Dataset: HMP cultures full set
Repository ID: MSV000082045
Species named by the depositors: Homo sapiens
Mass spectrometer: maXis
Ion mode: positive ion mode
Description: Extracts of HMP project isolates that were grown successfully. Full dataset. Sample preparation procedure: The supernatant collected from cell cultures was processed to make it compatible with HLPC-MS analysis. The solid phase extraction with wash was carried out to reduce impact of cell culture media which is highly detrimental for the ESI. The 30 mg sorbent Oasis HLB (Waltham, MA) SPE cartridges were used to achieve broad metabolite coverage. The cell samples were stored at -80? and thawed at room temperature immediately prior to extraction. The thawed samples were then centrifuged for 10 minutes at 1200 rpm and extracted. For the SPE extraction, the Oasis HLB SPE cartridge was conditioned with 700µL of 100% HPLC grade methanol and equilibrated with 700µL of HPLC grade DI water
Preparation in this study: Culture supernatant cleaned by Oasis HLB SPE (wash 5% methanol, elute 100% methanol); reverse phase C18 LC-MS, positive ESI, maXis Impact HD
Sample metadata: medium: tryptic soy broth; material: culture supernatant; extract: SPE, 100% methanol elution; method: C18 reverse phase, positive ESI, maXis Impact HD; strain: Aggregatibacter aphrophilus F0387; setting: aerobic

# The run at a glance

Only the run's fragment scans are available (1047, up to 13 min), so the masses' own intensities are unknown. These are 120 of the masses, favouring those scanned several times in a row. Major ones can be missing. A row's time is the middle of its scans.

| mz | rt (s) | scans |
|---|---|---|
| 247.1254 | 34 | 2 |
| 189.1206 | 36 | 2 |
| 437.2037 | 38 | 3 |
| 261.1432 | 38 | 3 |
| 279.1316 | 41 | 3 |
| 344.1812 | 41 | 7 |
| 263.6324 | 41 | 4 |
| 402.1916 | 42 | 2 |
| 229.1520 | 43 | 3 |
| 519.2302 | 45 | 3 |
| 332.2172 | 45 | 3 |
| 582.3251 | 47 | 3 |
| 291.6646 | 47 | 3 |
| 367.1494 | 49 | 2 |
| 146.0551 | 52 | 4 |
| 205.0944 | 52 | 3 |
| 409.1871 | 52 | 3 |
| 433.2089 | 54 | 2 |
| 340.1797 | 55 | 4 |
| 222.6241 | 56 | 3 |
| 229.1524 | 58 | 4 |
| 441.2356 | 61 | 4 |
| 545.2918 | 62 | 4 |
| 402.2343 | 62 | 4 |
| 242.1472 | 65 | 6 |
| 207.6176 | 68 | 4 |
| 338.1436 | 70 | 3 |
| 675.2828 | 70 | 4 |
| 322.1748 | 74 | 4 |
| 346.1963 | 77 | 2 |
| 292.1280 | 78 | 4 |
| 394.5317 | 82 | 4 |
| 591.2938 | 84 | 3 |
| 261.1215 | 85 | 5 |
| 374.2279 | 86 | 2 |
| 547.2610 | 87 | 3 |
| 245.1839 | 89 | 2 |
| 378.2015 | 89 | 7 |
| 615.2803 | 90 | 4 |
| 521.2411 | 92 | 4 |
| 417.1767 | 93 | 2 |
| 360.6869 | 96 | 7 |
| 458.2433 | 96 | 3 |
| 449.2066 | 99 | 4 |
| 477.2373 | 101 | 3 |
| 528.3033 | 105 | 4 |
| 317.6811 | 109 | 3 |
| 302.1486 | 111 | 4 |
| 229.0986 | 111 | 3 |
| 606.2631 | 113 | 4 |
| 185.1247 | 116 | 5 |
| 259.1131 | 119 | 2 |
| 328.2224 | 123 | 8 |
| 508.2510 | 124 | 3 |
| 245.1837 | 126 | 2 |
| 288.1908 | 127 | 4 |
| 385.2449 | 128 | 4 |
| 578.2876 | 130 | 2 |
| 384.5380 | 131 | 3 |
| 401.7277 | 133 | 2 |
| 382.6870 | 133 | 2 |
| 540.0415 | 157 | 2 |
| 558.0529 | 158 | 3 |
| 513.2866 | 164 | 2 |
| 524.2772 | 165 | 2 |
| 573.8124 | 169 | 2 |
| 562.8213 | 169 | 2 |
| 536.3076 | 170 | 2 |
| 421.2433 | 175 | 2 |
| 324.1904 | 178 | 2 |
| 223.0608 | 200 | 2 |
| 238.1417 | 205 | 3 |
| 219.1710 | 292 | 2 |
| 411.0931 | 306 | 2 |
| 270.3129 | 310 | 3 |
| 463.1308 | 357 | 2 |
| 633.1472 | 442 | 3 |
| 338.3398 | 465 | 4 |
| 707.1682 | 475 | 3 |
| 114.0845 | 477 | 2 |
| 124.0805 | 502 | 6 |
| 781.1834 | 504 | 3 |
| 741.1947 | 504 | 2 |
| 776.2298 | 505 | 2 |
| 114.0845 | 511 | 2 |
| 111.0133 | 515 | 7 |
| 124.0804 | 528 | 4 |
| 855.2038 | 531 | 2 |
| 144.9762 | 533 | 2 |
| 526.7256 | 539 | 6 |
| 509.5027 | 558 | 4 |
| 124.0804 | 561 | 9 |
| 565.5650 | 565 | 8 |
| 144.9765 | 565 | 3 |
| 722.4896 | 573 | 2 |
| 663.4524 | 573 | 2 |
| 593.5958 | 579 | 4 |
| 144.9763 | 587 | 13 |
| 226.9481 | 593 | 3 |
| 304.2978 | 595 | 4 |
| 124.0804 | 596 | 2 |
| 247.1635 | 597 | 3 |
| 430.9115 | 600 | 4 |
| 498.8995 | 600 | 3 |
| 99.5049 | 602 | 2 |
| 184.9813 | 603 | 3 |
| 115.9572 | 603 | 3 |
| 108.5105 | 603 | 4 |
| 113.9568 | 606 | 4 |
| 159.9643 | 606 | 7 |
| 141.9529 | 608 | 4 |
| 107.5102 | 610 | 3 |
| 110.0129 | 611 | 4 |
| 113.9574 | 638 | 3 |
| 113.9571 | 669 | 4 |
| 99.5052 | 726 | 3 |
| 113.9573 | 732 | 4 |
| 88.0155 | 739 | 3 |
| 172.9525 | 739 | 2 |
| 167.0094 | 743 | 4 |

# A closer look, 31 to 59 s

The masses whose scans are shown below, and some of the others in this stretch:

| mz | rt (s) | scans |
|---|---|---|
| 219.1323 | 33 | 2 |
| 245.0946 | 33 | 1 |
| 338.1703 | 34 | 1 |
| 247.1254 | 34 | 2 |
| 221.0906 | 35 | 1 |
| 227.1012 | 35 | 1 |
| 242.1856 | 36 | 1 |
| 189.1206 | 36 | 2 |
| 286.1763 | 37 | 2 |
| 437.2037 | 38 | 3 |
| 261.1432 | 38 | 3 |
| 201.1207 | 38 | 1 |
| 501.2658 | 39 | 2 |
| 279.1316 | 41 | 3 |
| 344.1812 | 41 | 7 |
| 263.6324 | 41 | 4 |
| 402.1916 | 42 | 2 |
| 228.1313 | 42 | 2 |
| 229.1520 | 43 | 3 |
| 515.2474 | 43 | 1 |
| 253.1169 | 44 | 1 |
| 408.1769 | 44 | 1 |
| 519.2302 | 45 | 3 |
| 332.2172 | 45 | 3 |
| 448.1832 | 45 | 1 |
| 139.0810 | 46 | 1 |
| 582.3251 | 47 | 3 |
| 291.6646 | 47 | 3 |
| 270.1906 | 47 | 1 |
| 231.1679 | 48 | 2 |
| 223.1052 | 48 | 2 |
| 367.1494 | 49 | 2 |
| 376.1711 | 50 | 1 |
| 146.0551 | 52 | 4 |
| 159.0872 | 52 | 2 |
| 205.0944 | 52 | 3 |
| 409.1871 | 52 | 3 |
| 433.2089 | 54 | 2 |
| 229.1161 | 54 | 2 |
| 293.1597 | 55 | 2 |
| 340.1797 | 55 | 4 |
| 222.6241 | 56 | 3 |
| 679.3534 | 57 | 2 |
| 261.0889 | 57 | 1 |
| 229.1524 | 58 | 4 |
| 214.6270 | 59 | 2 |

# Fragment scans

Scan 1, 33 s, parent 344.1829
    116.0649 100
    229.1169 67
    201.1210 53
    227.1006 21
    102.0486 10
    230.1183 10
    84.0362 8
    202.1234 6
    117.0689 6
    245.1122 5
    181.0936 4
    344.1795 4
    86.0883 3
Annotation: C15H26N3O6+; most likely C15H25N3O6 as [M+H]+. No structure assigned.

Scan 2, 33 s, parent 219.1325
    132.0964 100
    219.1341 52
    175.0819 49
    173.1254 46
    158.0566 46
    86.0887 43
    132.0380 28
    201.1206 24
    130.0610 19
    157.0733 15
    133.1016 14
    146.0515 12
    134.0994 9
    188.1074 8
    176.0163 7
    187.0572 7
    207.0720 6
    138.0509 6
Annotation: Tentative composition C9H19N2O4+. A better scan would help confirm this. Much of the strong signal is not assigned to this ion.

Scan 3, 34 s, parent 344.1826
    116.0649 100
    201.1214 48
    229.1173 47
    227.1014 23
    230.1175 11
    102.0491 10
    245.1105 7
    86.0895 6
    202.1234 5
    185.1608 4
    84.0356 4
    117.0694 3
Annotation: C15H26N3O6+; most likely C15H25N3O6 as [M+H]+. No structure assigned. Confidence 0.96.
Peak assignments: 230.1175 C14H16NO2+; 229.1173 C10H17N2O4+; 227.1014 C10H15N2O4+; 201.1214 C9H17N2O3+

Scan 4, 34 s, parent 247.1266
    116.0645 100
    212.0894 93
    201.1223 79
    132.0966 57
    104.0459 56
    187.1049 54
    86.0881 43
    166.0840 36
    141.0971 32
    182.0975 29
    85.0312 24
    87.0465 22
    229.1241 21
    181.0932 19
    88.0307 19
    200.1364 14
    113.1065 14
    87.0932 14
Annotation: Tentative composition C10H19N2O5+. A better scan would help confirm this. Much of the strong signal is not assigned to this ion.

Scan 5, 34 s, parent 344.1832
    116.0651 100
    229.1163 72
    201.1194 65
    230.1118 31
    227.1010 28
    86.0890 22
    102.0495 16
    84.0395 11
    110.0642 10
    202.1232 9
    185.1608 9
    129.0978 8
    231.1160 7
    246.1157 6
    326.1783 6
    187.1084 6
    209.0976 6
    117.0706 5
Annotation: Ion formula C15H26N3O6+; adduct and structure open. A better scan would help confirm this.

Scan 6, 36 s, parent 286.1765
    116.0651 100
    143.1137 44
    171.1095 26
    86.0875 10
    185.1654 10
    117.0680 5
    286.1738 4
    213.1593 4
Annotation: C13H24N3O4+; most likely C13H23N3O4 as [M+H]+. No structure assigned. Much of the strong signal is not assigned to this ion.

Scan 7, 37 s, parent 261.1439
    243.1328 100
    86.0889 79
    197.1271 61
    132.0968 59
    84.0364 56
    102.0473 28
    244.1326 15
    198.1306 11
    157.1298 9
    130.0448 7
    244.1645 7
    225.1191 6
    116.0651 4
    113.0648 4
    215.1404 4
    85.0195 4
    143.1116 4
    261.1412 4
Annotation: Tentative composition C11H21N2O5+. Much of the strong signal is not assigned to this ion.

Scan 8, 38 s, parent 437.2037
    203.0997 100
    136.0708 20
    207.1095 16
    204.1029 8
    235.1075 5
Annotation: Unknown.

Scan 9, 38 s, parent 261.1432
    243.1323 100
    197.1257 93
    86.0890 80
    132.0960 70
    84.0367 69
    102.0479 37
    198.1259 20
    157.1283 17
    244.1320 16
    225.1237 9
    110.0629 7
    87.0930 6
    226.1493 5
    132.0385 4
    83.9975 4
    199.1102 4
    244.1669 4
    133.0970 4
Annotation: Ion formula C11H21N2O5+; adduct and structure open. A better scan would help confirm this. Much of the strong signal is not assigned to this ion.

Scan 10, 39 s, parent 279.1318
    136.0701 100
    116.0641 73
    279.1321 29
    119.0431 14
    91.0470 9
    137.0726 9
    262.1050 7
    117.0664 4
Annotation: Tentative composition C14H19N2O4+. A better scan would help confirm this. Much of the strong signal is not assigned to this ion.

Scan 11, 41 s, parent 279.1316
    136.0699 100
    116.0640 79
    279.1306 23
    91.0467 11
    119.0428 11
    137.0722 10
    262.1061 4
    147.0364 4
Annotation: Tentative composition C14H19N2O4+. A better scan would help confirm this. Much of the strong signal is not assigned to this ion.

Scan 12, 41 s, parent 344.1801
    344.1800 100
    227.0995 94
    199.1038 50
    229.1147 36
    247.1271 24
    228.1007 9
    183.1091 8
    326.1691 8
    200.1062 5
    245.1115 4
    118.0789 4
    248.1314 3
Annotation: Tentative composition C15H26N3O6+. A better scan would help confirm this.

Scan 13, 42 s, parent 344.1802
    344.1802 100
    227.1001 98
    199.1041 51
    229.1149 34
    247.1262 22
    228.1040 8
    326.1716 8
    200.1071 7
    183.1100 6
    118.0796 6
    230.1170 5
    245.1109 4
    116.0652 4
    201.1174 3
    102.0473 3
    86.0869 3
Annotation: Ion formula C15H26N3O6+; adduct and structure open. A better scan would help confirm this.

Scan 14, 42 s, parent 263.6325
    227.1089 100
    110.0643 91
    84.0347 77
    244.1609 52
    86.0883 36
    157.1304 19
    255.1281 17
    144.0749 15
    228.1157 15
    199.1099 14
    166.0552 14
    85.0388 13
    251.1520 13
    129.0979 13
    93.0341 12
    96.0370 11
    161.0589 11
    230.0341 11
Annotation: No confident match or formula.

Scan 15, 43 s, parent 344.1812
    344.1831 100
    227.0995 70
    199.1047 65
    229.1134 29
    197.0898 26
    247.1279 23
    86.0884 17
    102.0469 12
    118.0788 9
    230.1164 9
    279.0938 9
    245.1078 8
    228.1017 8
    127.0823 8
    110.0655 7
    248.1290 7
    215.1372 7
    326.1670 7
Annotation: C15H26N3O6+; most likely C15H25N3O6 as [M+H]+. No structure assigned.

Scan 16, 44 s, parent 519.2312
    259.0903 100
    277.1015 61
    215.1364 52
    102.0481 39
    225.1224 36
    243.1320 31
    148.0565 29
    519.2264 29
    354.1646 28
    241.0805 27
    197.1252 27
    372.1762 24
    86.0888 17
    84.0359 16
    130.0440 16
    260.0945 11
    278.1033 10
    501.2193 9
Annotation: C21H35N4O11+; most likely C21H34N4O11 as [M+H]+. No structure assigned. A better scan would help confirm this. Confidence 0.92.
Peak assignments: 519.2264 C21H35N4O11+ (precursor); 501.2193 C21H33N4O10+; 372.1762 C16H26N3O7+; 354.1646 C16H24N3O6+; 277.1015 C10H17N2O7+; 259.0903 C10H15N2O6+; 243.1320 C11H19N2O4+; 241.0805 C10H13N2O5+; 225.1224 C11H17N2O3+; 197.1252 C5H17N4O4+

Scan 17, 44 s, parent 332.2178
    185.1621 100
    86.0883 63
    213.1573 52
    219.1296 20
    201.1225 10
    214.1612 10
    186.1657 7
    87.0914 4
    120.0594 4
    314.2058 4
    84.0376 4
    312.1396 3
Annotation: Ion formula C15H30N3O5+; adduct and structure open. A better scan would help confirm this.

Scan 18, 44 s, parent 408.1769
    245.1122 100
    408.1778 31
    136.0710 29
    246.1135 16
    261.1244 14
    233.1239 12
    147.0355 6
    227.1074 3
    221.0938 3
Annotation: C19H26N3O7+; most likely C19H25N3O7 as [M+H]+. No structure assigned. Confidence 0.97.
Peak assignments: 408.1778 C19H26N3O7+ (precursor); 261.1244 C14H17N2O3+; 245.1122 C10H17N2O5+; 136.0710 C3H10N3O3+
Structure candidates for C19H25N3O7 [M+H]+, most likely first: Tyr-Pro-Glu, NC(Cc1ccc(O)cc1)C(=O)N1CCCC1C(=O)NC(CCC(=O)O)C(=O)O (43%); not listed (57%)

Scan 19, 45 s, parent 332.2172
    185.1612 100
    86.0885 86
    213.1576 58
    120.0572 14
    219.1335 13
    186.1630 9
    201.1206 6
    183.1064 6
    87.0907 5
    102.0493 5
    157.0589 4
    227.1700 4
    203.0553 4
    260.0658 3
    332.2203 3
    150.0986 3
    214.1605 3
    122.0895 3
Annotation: C15H30N3O5+; most likely C15H29N3O5 as [M+H]+. No structure assigned.

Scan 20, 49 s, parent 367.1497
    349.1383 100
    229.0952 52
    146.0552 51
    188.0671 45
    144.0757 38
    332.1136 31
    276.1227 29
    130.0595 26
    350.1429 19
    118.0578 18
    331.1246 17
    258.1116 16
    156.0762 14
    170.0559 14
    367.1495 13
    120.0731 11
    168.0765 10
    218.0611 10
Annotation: Likely 1-beta-D-Glucopyranosyl-L-tryptophan, NC(Cc1cn(C2OC(CO)C(O)C(O)C2O)c2ccccc12)C(=O)O or a close isomer (C17H22N2O7, [M+H]+). Confidence 0.74.
Peak assignments: 367.1495 C17H23N2O7+ (precursor); 349.1383 C17H21N2O6+; 332.1136 C17H18NO6+; 276.1227 C15H18NO4+; 258.1116 C15H16NO3+; 229.0952 C13H13N2O2+; 218.0611 C15H8NO+; 170.0559 C8H10O4+•; 168.0765 C9H12O3+•
Structure candidates for C17H22N2O7 [M+H]+, most likely first: 1-beta-D-Glucopyranosyl-L-tryptophan, NC(Cc1cn(C2OC(CO)C(O)C(O)C2O)c2ccccc12)C(=O)O (19%); Tryptophan 2-C-mannoside, NC(Cc1c(C2OC(CO)C(O)C(O)C2O)[nH]c2ccccc12)C(=O)O (11%); not listed (70%)

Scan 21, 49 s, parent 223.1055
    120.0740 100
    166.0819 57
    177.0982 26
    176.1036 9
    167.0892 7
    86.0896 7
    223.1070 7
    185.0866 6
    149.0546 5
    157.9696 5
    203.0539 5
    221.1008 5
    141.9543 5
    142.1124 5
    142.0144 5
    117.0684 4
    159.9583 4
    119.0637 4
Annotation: Tentative composition C9H16N2NaO3+. Another ion of the same compound would help confirm this. Much of the strong signal is not assigned to this ion.

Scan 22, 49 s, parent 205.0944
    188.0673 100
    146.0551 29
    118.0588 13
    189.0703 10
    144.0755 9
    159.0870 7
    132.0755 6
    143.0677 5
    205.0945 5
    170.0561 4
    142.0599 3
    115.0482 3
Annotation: Tentative composition C6H13N4O4+. Possibly formed in the source. Confidence 0.73.
Peak assignments: 205.0945 C6H13N4O4+ (precursor); 188.0673 C6H10N3O4+; 159.0870 C5H11N4O2+; 146.0551 C4H8N3O3+; 144.0755 C5H10N3O2+; 132.0755 C4H10N3O2+

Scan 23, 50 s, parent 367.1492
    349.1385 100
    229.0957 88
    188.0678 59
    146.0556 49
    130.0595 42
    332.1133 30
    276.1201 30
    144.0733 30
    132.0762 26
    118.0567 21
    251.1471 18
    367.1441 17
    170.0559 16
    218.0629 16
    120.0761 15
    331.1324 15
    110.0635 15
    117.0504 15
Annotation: C17H23N2O7+; most likely C17H22N2O7 as [M+H]+. No structure assigned. Confidence 0.97.
Peak assignments: 349.1385 C17H21N2O6+; 332.1133 C17H18NO6+; 229.0957 C13H13N2O2+; 170.0559 C8H10O4+•
Structure candidates for C17H22N2O7 [M+H]+, most likely first: 1-beta-D-Glucopyranosyl-L-tryptophan, NC(Cc1cn(C2OC(CO)C(O)C(O)C2O)c2ccccc12)C(=O)O (29%); NC(Cc1c[nH]c2ccccc12)C(=O)OC1C(O)OC(CO)C(O)C1O (4%); Tryptophan 2-C-mannoside, NC(Cc1c(C2OC(CO)C(O)C(O)C2O)[nH]c2ccccc12)C(=O)O (4%); O=CC(NC(Cc1c[nH]c2ccccc12)C(=O)O)C(O)C(O)C(O)CO (in silico) (4%); O=C(O)C(Cc1c[nH]c2ccccc12)NC1C(O)OC(CO)C(O)C1O (in silico) (3%); not listed (56%)

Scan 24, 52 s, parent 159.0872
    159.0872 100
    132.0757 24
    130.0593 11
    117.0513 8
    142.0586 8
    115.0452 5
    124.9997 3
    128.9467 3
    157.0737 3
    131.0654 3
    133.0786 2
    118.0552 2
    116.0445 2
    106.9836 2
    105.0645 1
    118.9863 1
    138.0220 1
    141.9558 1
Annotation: Losses from the precursor: HCN to 132.0757. Fragments with one fitting formula: 105.0645 C3H9N2O2+.

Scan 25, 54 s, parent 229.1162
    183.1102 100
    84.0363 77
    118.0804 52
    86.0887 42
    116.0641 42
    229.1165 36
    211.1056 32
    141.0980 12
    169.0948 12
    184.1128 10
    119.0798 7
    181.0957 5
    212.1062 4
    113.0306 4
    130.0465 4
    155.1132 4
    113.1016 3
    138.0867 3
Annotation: Ion formula C10H17N2O4+; adduct and structure open. A better scan would help confirm this. Much of the strong signal is not assigned to this ion.

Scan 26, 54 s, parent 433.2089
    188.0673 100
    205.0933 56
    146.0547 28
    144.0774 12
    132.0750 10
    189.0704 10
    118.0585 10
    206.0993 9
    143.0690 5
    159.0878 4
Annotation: C21H29N4O6+; most likely C21H28N4O6 as [M+H]+. No structure assigned. Confidence 0.95.
Peak assignments: 205.0933 C6H13N4O4+; 159.0878 C5H11N4O2+; 146.0547 C4H8N3O3+; 143.0690 C7H11O3+

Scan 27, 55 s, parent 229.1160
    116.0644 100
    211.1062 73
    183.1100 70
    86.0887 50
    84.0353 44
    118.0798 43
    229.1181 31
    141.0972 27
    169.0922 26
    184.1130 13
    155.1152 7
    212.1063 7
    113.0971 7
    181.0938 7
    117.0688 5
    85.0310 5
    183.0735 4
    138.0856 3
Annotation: Tentative composition C5H17N4O6+. Possibly formed in the source.

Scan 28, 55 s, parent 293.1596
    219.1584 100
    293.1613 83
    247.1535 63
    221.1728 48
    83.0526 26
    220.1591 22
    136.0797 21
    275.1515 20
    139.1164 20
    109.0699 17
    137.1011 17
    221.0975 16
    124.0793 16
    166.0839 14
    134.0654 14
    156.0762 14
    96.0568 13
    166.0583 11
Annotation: Tentative composition C14H21N4O3+. A better scan would help confirm this.

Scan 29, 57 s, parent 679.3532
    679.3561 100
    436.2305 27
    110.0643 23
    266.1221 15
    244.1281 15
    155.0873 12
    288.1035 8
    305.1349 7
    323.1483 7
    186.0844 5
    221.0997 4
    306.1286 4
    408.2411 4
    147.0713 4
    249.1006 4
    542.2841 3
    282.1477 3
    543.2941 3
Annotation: C29H47N10O9+; most likely C29H46N10O9 as [M+H]+. No structure assigned. Confidence 0.82. Likely class: Polypeptides. A better scan would help confirm this.
Peak assignments: 679.3561 C29H47N10O9+ (precursor); 282.1477 C18H20NO2+; 249.1006 C16H13N2O+
Structure candidates for C29H46N10O9 [M+H]+, most likely first: CC(C)CC(NC(=O)CNC(=O)C(CCC(N)=O)NC(=O)C(N)Cc1cnc[nH]1)C(=O)N1CCCC1C(=O)NC(CCC(N)=O)C(=O)O (16%); CCC(C)C(NC(=O)CNC(=O)C(CCC(N)=O)NC(=O)C(N)Cc1cnc[nH]1)C(=O)N1CCCC1C(=O)NC(CCC(N)=O)C(=O)O (in silico) (4%); not listed (80%)

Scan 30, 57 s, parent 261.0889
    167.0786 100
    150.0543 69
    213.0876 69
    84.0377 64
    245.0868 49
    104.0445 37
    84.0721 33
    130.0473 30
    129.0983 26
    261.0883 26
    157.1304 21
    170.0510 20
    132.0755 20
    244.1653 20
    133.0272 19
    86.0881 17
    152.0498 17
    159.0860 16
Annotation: Tentative composition C10H17N2O4S+. Much of the strong signal is not assigned to this ion.

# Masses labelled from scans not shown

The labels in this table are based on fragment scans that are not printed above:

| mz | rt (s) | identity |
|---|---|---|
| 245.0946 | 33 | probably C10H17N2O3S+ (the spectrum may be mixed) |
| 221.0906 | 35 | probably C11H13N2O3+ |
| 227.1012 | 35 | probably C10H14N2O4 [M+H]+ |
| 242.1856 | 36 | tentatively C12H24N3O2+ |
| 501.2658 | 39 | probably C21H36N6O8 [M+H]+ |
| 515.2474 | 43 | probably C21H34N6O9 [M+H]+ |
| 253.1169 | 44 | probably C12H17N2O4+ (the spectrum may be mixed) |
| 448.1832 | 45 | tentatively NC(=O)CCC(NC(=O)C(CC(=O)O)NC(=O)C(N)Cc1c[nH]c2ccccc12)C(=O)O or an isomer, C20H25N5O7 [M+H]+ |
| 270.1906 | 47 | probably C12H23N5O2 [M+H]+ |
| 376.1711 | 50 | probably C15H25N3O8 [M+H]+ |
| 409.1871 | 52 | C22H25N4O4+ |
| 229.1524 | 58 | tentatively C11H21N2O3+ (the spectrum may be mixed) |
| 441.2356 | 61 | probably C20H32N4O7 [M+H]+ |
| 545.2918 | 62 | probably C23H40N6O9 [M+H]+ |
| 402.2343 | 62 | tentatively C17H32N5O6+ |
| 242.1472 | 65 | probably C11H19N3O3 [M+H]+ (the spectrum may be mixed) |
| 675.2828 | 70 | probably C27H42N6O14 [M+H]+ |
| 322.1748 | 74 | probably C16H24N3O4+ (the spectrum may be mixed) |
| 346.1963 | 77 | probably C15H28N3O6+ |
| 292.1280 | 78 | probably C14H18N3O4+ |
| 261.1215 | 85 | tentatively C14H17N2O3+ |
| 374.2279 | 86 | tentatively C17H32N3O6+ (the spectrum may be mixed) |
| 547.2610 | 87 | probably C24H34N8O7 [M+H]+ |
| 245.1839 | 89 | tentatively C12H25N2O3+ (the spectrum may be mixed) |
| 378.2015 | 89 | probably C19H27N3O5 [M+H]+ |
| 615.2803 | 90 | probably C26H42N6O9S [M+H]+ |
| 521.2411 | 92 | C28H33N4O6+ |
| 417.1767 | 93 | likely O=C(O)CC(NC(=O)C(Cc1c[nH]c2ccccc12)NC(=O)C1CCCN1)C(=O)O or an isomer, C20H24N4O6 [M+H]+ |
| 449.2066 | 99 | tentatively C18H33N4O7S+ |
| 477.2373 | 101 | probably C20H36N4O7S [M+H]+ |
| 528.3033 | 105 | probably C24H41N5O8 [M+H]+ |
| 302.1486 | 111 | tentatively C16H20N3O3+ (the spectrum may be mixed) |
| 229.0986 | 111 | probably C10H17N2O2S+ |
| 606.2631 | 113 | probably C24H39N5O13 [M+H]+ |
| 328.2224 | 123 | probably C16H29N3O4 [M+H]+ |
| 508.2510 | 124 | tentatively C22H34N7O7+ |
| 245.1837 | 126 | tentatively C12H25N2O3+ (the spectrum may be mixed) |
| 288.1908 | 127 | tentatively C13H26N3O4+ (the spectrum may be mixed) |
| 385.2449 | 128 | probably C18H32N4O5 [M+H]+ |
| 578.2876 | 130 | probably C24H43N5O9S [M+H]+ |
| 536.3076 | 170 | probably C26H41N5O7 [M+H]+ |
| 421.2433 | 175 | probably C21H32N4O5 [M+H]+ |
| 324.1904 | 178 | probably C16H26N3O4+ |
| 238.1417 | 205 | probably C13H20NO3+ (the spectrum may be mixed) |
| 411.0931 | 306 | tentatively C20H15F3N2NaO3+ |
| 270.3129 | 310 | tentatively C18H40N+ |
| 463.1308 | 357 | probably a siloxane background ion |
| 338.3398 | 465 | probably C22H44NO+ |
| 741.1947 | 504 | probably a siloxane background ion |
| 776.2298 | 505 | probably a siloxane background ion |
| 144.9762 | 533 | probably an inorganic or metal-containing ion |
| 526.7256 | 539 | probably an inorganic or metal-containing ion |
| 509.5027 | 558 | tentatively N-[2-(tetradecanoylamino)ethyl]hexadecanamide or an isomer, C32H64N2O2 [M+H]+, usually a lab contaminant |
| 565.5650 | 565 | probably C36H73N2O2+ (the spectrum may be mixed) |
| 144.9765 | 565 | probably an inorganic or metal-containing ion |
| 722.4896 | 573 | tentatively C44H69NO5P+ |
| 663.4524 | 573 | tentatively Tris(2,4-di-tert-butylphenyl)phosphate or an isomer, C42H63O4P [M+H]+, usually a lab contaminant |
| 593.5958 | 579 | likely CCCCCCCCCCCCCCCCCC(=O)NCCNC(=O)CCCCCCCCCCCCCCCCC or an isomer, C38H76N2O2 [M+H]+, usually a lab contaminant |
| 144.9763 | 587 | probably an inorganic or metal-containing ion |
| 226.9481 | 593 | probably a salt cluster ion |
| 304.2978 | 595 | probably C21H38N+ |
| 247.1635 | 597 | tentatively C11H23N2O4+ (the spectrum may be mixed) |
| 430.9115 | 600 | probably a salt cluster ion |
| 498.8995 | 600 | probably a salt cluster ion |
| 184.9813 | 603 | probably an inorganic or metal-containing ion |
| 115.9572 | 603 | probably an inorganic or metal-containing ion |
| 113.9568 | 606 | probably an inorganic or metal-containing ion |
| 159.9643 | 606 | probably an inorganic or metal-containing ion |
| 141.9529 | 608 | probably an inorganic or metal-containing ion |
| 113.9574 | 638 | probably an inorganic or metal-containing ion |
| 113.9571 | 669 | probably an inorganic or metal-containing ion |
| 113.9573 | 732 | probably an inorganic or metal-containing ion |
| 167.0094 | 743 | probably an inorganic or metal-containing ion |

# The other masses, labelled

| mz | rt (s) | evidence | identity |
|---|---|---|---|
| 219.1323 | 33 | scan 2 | tentatively C9H19N2O4+ (the spectrum may be mixed) |
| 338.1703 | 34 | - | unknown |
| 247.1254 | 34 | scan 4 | tentatively C10H19N2O5+ (the spectrum may be mixed) |
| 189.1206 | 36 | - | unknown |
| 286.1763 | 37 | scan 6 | probably C13H23N3O4 [M+H]+ (the spectrum may be mixed) |
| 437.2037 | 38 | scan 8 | unknown |
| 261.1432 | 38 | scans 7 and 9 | tentatively C11H21N2O5+ (the spectrum may be mixed) |
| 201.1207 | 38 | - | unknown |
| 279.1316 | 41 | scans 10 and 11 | tentatively C14H19N2O4+ (the spectrum may be mixed) |
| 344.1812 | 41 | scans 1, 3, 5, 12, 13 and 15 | probably C15H25N3O6 [M+H]+ |
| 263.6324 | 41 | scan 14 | unknown |
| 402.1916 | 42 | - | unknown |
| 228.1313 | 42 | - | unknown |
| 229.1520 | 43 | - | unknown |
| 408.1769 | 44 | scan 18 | probably C19H25N3O7 [M+H]+ |
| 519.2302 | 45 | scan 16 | probably C21H34N4O11 [M+H]+ |
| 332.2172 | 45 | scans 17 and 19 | probably C15H29N3O5 [M+H]+ |
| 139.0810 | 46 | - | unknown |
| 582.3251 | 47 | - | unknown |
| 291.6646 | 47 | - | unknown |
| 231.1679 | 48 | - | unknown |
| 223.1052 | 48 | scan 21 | tentatively C9H16N2NaO3+ (the spectrum may be mixed) |
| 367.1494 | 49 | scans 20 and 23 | likely 1-beta-D-Glucopyranosyl-L-tryptophan or an isomer, C17H22N2O7 [M+H]+ |
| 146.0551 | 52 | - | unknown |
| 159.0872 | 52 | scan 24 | unknown |
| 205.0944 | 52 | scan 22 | tentatively C6H13N4O4+ |
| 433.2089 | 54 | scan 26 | probably C21H28N4O6 [M+H]+ |
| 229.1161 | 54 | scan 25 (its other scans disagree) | probably C10H17N2O4+ (the spectrum may be mixed) |
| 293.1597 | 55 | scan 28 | tentatively C14H21N4O3+ |
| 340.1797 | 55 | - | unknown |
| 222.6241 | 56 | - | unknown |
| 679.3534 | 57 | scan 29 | probably C29H46N10O9 [M+H]+ |
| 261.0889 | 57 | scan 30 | tentatively C10H17N2O4S+ (the spectrum may be mixed) |
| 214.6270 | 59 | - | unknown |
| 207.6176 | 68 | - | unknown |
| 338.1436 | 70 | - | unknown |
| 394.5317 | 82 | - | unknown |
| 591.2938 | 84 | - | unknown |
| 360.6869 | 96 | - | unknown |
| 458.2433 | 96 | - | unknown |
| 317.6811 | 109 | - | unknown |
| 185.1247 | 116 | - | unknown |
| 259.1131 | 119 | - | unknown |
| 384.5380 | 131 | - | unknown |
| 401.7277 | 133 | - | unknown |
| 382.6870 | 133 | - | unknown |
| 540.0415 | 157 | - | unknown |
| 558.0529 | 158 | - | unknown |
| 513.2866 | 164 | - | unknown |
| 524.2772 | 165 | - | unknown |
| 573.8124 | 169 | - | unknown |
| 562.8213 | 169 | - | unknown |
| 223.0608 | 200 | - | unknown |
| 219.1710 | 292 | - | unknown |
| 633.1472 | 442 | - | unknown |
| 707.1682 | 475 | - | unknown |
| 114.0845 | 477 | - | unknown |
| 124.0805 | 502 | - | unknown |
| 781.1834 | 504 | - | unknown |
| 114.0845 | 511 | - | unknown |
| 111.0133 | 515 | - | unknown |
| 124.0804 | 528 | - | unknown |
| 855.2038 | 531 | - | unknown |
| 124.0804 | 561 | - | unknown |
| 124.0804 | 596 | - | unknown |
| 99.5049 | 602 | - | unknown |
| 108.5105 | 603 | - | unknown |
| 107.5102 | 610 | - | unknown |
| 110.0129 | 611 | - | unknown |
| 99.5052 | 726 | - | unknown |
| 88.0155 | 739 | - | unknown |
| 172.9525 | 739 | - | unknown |